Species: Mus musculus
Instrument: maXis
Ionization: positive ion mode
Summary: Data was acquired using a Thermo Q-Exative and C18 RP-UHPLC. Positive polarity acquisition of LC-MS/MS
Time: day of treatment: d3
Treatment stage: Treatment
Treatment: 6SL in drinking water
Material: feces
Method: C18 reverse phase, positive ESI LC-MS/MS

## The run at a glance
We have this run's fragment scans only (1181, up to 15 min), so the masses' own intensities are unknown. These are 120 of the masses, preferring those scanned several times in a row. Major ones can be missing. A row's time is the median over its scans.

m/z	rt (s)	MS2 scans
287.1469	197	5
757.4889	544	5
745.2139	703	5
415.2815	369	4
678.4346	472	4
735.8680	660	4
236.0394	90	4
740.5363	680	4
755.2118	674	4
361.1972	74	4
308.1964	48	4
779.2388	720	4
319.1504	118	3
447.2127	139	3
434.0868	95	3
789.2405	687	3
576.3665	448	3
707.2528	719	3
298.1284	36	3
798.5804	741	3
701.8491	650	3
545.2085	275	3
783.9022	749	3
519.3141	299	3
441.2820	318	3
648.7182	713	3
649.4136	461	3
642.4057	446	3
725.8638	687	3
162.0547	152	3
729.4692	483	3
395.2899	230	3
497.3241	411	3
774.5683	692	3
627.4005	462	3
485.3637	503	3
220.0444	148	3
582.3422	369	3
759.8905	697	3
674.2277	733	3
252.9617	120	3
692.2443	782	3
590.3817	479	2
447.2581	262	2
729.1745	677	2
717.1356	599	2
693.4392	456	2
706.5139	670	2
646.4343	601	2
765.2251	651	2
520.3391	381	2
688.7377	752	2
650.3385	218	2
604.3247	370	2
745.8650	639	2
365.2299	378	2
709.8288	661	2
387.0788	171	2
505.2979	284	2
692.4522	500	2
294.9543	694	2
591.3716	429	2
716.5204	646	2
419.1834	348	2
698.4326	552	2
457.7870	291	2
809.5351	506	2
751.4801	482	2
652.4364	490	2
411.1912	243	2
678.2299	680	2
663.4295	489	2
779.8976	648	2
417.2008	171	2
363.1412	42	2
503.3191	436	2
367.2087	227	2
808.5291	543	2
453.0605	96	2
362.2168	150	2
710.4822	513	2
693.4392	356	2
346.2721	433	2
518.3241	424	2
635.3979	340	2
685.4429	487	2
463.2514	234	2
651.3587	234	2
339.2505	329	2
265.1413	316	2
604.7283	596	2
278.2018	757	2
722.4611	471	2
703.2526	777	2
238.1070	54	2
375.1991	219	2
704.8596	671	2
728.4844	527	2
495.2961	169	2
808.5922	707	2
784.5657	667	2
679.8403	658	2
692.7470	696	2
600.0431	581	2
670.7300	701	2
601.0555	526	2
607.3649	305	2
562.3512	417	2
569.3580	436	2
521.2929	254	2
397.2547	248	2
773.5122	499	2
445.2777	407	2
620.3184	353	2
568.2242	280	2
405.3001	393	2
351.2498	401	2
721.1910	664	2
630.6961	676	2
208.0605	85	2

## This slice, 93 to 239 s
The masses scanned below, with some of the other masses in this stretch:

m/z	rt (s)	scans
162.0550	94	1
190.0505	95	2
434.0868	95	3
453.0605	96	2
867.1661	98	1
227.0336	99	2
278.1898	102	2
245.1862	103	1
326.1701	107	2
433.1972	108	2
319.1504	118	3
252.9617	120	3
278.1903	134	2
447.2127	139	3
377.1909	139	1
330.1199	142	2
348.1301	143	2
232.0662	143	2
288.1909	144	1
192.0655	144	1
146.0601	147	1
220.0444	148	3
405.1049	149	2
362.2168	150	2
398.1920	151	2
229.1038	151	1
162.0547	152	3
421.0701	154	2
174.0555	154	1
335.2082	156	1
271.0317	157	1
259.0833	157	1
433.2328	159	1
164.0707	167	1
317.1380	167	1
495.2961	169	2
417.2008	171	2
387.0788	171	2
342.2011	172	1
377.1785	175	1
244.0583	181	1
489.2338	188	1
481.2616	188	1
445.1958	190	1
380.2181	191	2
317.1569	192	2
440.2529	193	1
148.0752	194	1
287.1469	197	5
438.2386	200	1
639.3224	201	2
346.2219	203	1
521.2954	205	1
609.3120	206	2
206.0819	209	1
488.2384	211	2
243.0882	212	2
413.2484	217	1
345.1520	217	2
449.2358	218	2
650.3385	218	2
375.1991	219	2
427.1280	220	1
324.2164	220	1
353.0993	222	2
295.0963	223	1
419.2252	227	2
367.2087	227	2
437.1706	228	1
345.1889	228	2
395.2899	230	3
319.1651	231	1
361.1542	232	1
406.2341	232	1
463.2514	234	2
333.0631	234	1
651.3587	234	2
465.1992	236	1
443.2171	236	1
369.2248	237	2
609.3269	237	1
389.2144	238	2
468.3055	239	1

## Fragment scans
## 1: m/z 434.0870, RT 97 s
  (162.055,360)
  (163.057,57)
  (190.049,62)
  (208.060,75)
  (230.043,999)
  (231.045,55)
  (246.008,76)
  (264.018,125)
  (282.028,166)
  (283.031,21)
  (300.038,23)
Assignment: Tentative formulas, best first: C15H20N3O10S+, score 0.28.

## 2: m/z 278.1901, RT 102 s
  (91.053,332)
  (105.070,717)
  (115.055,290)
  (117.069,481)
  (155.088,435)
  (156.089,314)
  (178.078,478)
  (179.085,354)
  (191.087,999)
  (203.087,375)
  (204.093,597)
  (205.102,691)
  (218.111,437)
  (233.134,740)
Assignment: Composition C20H24N+; not identified further. A better scan would help confirm this.

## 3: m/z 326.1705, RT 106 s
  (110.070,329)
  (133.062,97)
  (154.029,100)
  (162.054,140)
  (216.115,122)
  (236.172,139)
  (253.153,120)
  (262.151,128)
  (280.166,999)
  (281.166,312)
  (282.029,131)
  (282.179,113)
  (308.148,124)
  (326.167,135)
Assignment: Neutral losses: CO2 to 282.179, CH2O2 to 280.166.

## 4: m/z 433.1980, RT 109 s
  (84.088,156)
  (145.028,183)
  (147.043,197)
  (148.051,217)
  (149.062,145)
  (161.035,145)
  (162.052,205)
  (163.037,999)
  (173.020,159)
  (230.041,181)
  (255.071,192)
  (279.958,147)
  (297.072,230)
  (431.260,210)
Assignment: Best ion formula, uncertain: C22H29N2O7+. A better scan would help confirm this.

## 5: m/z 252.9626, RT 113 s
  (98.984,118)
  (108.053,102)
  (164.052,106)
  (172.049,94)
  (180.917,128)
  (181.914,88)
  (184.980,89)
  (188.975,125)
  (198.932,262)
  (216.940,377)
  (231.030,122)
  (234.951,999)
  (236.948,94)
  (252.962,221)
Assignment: Likely inorganic or metal-containing ion. A better scan would help confirm this.

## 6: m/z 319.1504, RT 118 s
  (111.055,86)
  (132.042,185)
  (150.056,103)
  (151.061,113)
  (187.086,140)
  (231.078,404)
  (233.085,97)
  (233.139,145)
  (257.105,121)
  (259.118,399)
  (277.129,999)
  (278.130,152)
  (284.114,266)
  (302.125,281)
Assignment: Ion C14H19N6O3+, likely [M+H]+ of C14H18N6O3; structure open. A better scan would help confirm this.

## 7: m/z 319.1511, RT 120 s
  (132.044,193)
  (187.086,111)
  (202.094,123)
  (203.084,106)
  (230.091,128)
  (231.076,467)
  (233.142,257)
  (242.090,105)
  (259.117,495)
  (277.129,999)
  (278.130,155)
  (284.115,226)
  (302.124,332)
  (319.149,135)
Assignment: Best ion formula, uncertain: C14H19N6O3+. A better scan would help confirm this.

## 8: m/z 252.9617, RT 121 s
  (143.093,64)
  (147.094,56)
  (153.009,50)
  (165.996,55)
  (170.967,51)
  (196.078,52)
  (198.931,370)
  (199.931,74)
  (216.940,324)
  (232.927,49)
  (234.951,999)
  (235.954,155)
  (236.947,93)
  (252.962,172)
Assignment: Likely inorganic or metal-containing ion. A better scan would help confirm this.

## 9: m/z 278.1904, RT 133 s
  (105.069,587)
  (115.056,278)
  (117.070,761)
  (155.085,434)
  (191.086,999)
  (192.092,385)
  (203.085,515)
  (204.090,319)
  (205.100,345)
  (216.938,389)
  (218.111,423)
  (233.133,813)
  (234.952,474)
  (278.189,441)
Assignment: Composition C20H24N+; not identified further.

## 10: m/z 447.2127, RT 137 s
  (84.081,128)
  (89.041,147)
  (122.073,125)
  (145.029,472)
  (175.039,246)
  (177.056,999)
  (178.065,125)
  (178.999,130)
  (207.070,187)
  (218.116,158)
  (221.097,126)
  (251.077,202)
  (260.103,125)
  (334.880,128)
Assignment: By mass alone: 84.081 C5H10N+.

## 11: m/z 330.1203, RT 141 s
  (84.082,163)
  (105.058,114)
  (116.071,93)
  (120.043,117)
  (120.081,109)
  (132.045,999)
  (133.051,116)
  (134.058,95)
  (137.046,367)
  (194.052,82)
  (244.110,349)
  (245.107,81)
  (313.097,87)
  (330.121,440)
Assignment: Best ion formula, uncertain: C15H16N5O4+. A better scan would help confirm this.

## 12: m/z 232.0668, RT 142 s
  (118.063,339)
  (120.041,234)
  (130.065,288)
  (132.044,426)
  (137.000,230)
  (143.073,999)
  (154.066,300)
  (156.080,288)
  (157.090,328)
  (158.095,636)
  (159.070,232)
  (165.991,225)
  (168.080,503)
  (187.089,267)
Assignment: By mass alone: 156.080 C11H10N+.

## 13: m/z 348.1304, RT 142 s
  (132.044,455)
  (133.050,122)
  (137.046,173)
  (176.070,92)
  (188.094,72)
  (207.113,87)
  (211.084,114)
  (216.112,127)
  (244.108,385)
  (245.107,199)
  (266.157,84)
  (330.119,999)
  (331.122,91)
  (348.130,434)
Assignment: Neutral losses: H2O to 330.119.

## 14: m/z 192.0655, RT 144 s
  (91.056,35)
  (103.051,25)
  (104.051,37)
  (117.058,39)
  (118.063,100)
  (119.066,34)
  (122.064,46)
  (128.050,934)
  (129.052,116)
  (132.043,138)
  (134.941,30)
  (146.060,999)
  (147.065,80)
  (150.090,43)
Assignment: Composition C10H10NO3+; not identified further. A better scan would help confirm this.
Structure candidates for C10H9NO3 [M+H]+, most likely first: (2-oxo-2,3-dihydro-1H-indol-3-yl)acetic acid, O=C(O)CC1C(O)=Nc2ccccc21: 0.21 | none of these: 0.79

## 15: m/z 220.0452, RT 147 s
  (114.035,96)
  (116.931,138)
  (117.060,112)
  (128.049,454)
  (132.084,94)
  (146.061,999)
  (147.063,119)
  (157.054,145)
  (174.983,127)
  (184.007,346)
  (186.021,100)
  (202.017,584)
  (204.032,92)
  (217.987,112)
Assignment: Unassigned.

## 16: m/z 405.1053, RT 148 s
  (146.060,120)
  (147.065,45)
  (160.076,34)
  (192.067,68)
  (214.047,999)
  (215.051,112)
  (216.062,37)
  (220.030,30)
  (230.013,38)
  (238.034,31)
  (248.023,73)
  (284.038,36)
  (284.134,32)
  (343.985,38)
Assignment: Likely metal adduct ion.

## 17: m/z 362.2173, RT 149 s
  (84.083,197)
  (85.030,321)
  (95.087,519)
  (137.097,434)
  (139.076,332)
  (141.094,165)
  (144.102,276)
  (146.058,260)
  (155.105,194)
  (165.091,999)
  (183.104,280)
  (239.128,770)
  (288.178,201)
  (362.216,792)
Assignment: Best ion formula, uncertain: C17H32NO7+. A better scan would help confirm this.

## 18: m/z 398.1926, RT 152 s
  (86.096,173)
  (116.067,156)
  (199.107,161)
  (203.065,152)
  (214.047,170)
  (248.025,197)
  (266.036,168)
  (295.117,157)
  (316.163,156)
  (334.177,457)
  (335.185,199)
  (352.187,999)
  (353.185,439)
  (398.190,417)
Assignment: Tentative formulas, best first: C18H28N3O7+, score 0.37. Neutral losses: CH2O2 to 352.187, CH2O2 + H2O to 334.177. By mass alone: 86.096 C5H12N+.

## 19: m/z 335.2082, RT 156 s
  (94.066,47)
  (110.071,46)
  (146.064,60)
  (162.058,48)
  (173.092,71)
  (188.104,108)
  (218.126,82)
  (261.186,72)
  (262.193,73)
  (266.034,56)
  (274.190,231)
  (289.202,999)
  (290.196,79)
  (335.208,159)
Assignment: Tentative formulas, best first: C17H27N4O3+, score 0.29. Neutral losses: CH2O2 to 289.202.

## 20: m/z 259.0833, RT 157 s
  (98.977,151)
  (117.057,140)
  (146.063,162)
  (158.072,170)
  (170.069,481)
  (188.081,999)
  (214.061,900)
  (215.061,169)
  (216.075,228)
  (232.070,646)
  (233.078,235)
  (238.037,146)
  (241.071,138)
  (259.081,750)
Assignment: Best ion formula, uncertain: C12H11N4O3+.
Structure candidates for C12H10N4O3 [M+H]+, most likely first: Cc1cc2[nH]c3nc(=O)[nH]c(=O)c-3nc2c(O)c1C (in silico): 0.11 | none of these: 0.89

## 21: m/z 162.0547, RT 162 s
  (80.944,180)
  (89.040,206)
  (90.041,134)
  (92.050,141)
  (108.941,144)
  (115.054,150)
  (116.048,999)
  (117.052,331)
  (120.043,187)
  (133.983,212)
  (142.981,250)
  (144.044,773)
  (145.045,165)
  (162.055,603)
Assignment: Ion C9H8NO2+, likely [M+H]+ of C9H7NO2; structure open.

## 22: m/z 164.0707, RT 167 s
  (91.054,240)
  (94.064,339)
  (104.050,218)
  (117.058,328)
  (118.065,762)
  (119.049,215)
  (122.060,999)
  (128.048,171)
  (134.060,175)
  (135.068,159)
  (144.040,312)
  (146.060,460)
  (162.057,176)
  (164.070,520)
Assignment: Ion C9H10NO2+, likely [M+H]+ of C9H9NO2; structure open.
Structure candidates for C9H9NO2 [M+H]+, most likely first: O=C1CCc2cccc(O)c2N1: 0.25 | 5-hydroxy-3,4-dihydro-2(1h)-quinolinone, O=C1CCc2c(O)cccc2N1: 0.11 | O=C1CCc2cc(O)ccc2N1: 0.06 | none of these: 0.58

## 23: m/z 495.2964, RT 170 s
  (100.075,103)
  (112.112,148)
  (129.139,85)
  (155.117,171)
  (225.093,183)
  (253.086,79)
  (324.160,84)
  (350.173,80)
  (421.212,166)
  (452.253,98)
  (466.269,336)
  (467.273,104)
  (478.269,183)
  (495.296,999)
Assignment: Ion C28H39N4O4+, likely [M+H]+ of C28H38N4O4; structure open. Likely class: Macrolactams.
Structure candidates for C28H38N4O4 [M+H]+, most likely first: O=C1CC2NCCCNCCCCN(CCCN1)C(=O)CCc1ccc(O)c(c1)Oc1ccc2cc1 (in silico): 0.17 | none of these: 0.83

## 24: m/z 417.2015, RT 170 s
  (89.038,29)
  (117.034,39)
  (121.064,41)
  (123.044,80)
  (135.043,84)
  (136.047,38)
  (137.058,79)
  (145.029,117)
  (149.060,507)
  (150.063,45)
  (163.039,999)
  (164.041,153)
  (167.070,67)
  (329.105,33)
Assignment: Best ion formula, uncertain: C22H29N2O6+. A better scan would help confirm this.

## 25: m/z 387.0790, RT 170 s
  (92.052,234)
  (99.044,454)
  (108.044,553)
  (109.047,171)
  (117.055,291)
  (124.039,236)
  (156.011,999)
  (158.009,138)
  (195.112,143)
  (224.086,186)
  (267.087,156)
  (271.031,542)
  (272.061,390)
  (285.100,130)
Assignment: Best ion formula, uncertain: C14H19N4O5S2+.

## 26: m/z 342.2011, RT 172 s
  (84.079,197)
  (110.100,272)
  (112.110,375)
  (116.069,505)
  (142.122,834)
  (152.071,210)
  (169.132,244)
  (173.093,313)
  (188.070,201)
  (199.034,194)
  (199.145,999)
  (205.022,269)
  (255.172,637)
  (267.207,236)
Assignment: Best ion formula, uncertain: C16H28N3O5+. This ion alone may not settle the call.

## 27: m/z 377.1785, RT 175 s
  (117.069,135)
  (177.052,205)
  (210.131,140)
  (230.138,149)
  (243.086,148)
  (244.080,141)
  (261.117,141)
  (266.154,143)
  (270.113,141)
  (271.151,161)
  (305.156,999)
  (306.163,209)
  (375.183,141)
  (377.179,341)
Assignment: Not annotated.

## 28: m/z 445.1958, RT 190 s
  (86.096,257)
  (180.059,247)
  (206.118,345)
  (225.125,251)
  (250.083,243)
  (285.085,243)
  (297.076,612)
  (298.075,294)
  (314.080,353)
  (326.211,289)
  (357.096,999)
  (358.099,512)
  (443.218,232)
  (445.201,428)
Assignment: By mass alone: 86.096 C5H12N+.

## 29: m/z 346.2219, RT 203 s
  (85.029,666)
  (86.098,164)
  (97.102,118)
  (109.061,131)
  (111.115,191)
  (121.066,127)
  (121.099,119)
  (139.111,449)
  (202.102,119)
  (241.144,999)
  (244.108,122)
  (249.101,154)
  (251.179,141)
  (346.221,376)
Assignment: Level 3: CAR 10:1;O2 | C17H31NO6 | [M+H]+.

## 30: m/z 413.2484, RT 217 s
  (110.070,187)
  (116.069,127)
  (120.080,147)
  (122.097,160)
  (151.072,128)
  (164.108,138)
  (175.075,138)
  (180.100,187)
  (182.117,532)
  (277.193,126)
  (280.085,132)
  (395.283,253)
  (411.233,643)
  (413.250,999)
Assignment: By mass alone: 122.097 C8H12N+, 120.080 C8H10N+, 116.069 C5H10NO2+.

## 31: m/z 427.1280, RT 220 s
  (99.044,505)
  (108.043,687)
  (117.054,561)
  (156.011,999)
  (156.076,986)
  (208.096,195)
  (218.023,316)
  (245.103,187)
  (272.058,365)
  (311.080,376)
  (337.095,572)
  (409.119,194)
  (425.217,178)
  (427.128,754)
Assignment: Ion C17H23N4O7S+, likely [M+H]+ of C17H22N4O7S; structure open.

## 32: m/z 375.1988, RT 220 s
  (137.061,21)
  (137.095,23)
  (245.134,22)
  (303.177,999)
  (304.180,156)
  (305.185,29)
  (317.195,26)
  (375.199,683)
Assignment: Ion C16H32NaO8+, likely [M+Na]+ of C16H32O8; structure open. Likely class: Carboxylic acids and derivatives.
Structure candidates for C16H32O8 [M+Na]+, most likely first: CCCOCCOCCOCCOCCOCCOCCC(=O)O: 0.10 | CC(C)OCCOCCOCCOCCOCCOCCC(=O)O: 0.08 | none of these: 0.82

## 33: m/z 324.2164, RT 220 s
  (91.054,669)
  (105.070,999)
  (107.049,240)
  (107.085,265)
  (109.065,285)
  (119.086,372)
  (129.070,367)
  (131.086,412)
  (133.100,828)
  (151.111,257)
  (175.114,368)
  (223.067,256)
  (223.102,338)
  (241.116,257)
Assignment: Composition C18H30NO4+; not identified further.
Structure candidates for C18H29NO4 [M+H]+, most likely first: JA-L-Ile, CCC=CCC1C(=O)CCC1CC(=O)NC(C(=O)O)C(C)CC: 0.16 | none of these: 0.84

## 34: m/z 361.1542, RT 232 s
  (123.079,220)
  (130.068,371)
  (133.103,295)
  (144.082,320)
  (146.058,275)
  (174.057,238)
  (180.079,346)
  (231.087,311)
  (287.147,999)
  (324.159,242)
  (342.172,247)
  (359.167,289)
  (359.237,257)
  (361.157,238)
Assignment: No confident match or formula.

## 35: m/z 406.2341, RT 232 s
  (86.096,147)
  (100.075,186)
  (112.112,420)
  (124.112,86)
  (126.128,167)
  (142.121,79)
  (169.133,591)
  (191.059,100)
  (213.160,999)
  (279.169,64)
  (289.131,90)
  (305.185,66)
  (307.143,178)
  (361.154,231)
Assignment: Best ion formula, uncertain: C21H32N3O5+.

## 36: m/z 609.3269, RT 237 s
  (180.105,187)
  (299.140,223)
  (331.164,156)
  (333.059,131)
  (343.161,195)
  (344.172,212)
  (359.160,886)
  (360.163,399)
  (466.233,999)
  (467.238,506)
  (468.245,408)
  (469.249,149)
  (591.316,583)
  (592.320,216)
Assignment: Ion C33H45N4O7+, likely [M+H]+ of C33H44N4O7; structure open. Likely class: Tetrapyrroles and derivatives.

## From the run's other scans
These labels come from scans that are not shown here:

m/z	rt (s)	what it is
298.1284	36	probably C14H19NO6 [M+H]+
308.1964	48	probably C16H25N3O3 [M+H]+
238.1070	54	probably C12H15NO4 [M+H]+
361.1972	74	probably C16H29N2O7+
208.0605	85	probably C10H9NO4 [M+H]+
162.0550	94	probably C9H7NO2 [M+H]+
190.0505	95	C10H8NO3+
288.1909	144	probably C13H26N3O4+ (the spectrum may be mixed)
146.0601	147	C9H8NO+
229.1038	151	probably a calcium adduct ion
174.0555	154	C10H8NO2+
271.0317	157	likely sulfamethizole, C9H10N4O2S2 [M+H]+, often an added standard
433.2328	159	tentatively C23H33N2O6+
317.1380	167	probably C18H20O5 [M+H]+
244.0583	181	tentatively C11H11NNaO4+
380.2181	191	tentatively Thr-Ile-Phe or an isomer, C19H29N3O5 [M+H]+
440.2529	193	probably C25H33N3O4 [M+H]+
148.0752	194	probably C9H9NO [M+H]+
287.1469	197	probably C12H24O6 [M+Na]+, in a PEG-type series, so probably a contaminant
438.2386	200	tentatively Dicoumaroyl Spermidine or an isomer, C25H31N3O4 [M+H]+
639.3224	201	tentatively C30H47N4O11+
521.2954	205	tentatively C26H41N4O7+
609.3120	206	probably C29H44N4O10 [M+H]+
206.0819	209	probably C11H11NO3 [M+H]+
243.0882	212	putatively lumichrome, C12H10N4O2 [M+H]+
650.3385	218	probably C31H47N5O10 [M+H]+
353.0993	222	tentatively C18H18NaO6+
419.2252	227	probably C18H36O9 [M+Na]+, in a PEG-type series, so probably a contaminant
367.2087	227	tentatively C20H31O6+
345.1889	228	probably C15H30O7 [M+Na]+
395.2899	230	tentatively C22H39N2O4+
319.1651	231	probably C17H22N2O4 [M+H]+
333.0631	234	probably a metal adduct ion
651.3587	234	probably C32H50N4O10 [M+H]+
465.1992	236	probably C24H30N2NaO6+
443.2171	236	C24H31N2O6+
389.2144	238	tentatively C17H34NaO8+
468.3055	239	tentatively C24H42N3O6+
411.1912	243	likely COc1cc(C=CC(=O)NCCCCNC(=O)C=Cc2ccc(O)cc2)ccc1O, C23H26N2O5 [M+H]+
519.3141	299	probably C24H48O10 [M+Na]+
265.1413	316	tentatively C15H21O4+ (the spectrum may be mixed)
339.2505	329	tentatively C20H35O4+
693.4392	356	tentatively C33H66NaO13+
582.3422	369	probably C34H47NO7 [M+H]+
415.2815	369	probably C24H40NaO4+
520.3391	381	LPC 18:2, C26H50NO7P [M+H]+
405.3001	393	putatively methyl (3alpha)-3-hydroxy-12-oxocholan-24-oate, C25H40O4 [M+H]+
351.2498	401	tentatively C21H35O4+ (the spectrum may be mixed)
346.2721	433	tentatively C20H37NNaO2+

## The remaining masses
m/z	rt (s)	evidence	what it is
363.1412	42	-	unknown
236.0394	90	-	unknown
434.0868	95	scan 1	unknown
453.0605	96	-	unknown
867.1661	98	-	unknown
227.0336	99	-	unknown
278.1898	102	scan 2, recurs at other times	probably C20H24N+ (perhaps background, or a peak's tail)
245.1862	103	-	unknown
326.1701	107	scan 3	unknown
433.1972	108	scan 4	tentatively C22H29N2O7+
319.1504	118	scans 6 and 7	probably C14H18N6O3 [M+H]+
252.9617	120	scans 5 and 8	probably an inorganic or metal-containing ion
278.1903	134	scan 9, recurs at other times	probably C20H24N+ (perhaps background, or a peak's tail)
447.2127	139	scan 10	unknown
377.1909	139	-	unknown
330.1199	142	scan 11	tentatively C15H16N5O4+
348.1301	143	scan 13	unknown
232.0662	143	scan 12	unknown
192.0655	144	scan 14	probably C10H10NO3+
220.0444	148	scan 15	unknown
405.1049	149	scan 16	probably a metal adduct ion
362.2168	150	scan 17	tentatively C17H32NO7+
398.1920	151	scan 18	unknown
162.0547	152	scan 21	probably C9H7NO2 [M+H]+
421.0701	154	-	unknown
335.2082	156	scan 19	unknown
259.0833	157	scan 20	tentatively C12H11N4O3+
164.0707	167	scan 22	probably C9H9NO2 [M+H]+
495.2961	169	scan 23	probably C28H38N4O4 [M+H]+
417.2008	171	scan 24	tentatively C22H29N2O6+
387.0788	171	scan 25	tentatively C14H19N4O5S2+
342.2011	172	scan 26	tentatively C16H28N3O5+
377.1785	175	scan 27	unknown
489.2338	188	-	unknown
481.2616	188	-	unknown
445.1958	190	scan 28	unknown
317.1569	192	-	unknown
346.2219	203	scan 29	CAR 10:1;O2, C17H31NO6 [M+H]+
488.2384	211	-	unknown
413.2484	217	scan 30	unknown
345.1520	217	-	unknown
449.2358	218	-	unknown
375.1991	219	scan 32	probably C16H32O8 [M+Na]+, in a PEG-type series, so probably a contaminant
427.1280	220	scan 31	probably C17H22N4O7S [M+H]+
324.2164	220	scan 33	C18H30NO4+
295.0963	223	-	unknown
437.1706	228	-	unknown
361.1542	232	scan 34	unknown
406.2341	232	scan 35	tentatively C21H32N3O5+
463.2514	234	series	probably a PEG-type polymer or detergent, one of a series with steps of C2H4O
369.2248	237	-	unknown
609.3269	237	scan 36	probably C33H44N4O7 [M+H]+
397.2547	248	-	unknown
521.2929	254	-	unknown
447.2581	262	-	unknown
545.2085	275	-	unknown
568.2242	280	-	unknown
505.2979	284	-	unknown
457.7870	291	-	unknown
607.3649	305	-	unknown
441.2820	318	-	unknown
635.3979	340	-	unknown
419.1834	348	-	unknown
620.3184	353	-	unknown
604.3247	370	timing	probably [M+Na]+ of the molecule that gives 582.3422 (C34H47NO7)
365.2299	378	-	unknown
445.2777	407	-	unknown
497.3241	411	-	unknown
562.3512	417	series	probably a PEG-type polymer or detergent, one of a series with steps of C2H4O
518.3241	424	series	probably a PEG-type polymer or detergent, one of a series with steps of C2H4O
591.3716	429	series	probably a PEG-type polymer or detergent, one of a series with steps of C2H4O
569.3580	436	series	probably a PEG-type polymer or detergent, one of a series with steps of C2H4O
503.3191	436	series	probably a PEG-type polymer or detergent, one of a series with steps of C2H4O
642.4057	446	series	probably a PEG-type polymer or detergent, one of a series with steps of C2H4O
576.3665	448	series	probably a PEG-type polymer or detergent, one of a series with steps of C2H4O
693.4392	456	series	probably a PEG-type polymer or detergent, one of a series with steps of C2H4O
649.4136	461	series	probably a PEG-type polymer or detergent, one of a series with steps of C2H4O
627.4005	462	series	probably a PEG-type polymer or detergent, one of a series with steps of C2H4O
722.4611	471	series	probably a PEG-type polymer or detergent, one of a series with steps of C2H4O
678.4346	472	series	probably a PEG-type polymer or detergent, one of a series with steps of C2H4O
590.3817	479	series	probably a PEG-type polymer or detergent, one of a series with steps of C2H4O
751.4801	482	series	probably a PEG-type polymer or detergent, one of a series with steps of C2H4O
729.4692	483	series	probably a PEG-type polymer or detergent, one of a series with steps of C2H4O
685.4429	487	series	probably a PEG-type polymer or detergent, one of a series with steps of C2H4O
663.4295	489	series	probably a PEG-type polymer or detergent, one of a series with steps of C2H4O
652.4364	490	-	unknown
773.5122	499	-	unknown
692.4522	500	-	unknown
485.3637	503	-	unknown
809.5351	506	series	probably a PEG-type polymer or detergent, one of a series with steps of C2H4O
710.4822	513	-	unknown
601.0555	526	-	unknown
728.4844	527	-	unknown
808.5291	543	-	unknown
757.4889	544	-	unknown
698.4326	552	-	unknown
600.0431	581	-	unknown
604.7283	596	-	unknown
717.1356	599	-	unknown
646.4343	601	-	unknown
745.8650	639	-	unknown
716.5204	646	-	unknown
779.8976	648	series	probably a PEG-type polymer or detergent, one of a series with steps of C2H4O
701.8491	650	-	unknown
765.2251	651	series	probably a PEG-type polymer or detergent, one of a series with steps of C2H4O
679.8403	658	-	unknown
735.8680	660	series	probably a PEG-type polymer or detergent, one of a series with steps of C2H4O
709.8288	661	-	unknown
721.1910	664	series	probably a PEG-type polymer or detergent, one of a series with steps of C2H4O
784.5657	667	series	probably a PEG-type polymer or detergent, one of a series with steps of C2H4O
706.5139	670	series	probably a PEG-type polymer or detergent, one of a series with steps of C2H4O
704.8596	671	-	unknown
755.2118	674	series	probably a PEG-type polymer or detergent, one of a series with steps of C2H4O
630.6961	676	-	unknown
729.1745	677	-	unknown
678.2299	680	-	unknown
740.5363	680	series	probably a PEG-type polymer or detergent, one of a series with steps of C2H4O
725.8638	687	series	probably a PEG-type polymer or detergent, one of a series with steps of C2H4O
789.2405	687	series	probably a PEG-type polymer or detergent, one of a series with steps of C2H4O
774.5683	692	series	probably a PEG-type polymer or detergent, one of a series with steps of C2H4O
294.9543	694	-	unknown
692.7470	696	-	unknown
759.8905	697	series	probably a PEG-type polymer or detergent, one of a series with steps of C2H4O
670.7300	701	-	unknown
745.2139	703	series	probably a PEG-type polymer or detergent, one of a series with steps of C2H4O
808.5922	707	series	probably a PEG-type polymer or detergent, one of a series with steps of C2H4O
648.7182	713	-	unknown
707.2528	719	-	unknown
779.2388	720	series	probably a PEG-type polymer or detergent, one of a series with steps of C2H4O
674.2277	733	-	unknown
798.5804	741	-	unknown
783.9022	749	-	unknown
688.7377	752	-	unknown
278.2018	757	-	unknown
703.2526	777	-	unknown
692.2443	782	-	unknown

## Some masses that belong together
- At 369 s, 2 masses probably come from one molecule, C34H47NO7: 582.3422 [M+H]+ and 604.3247 [M+Na]+.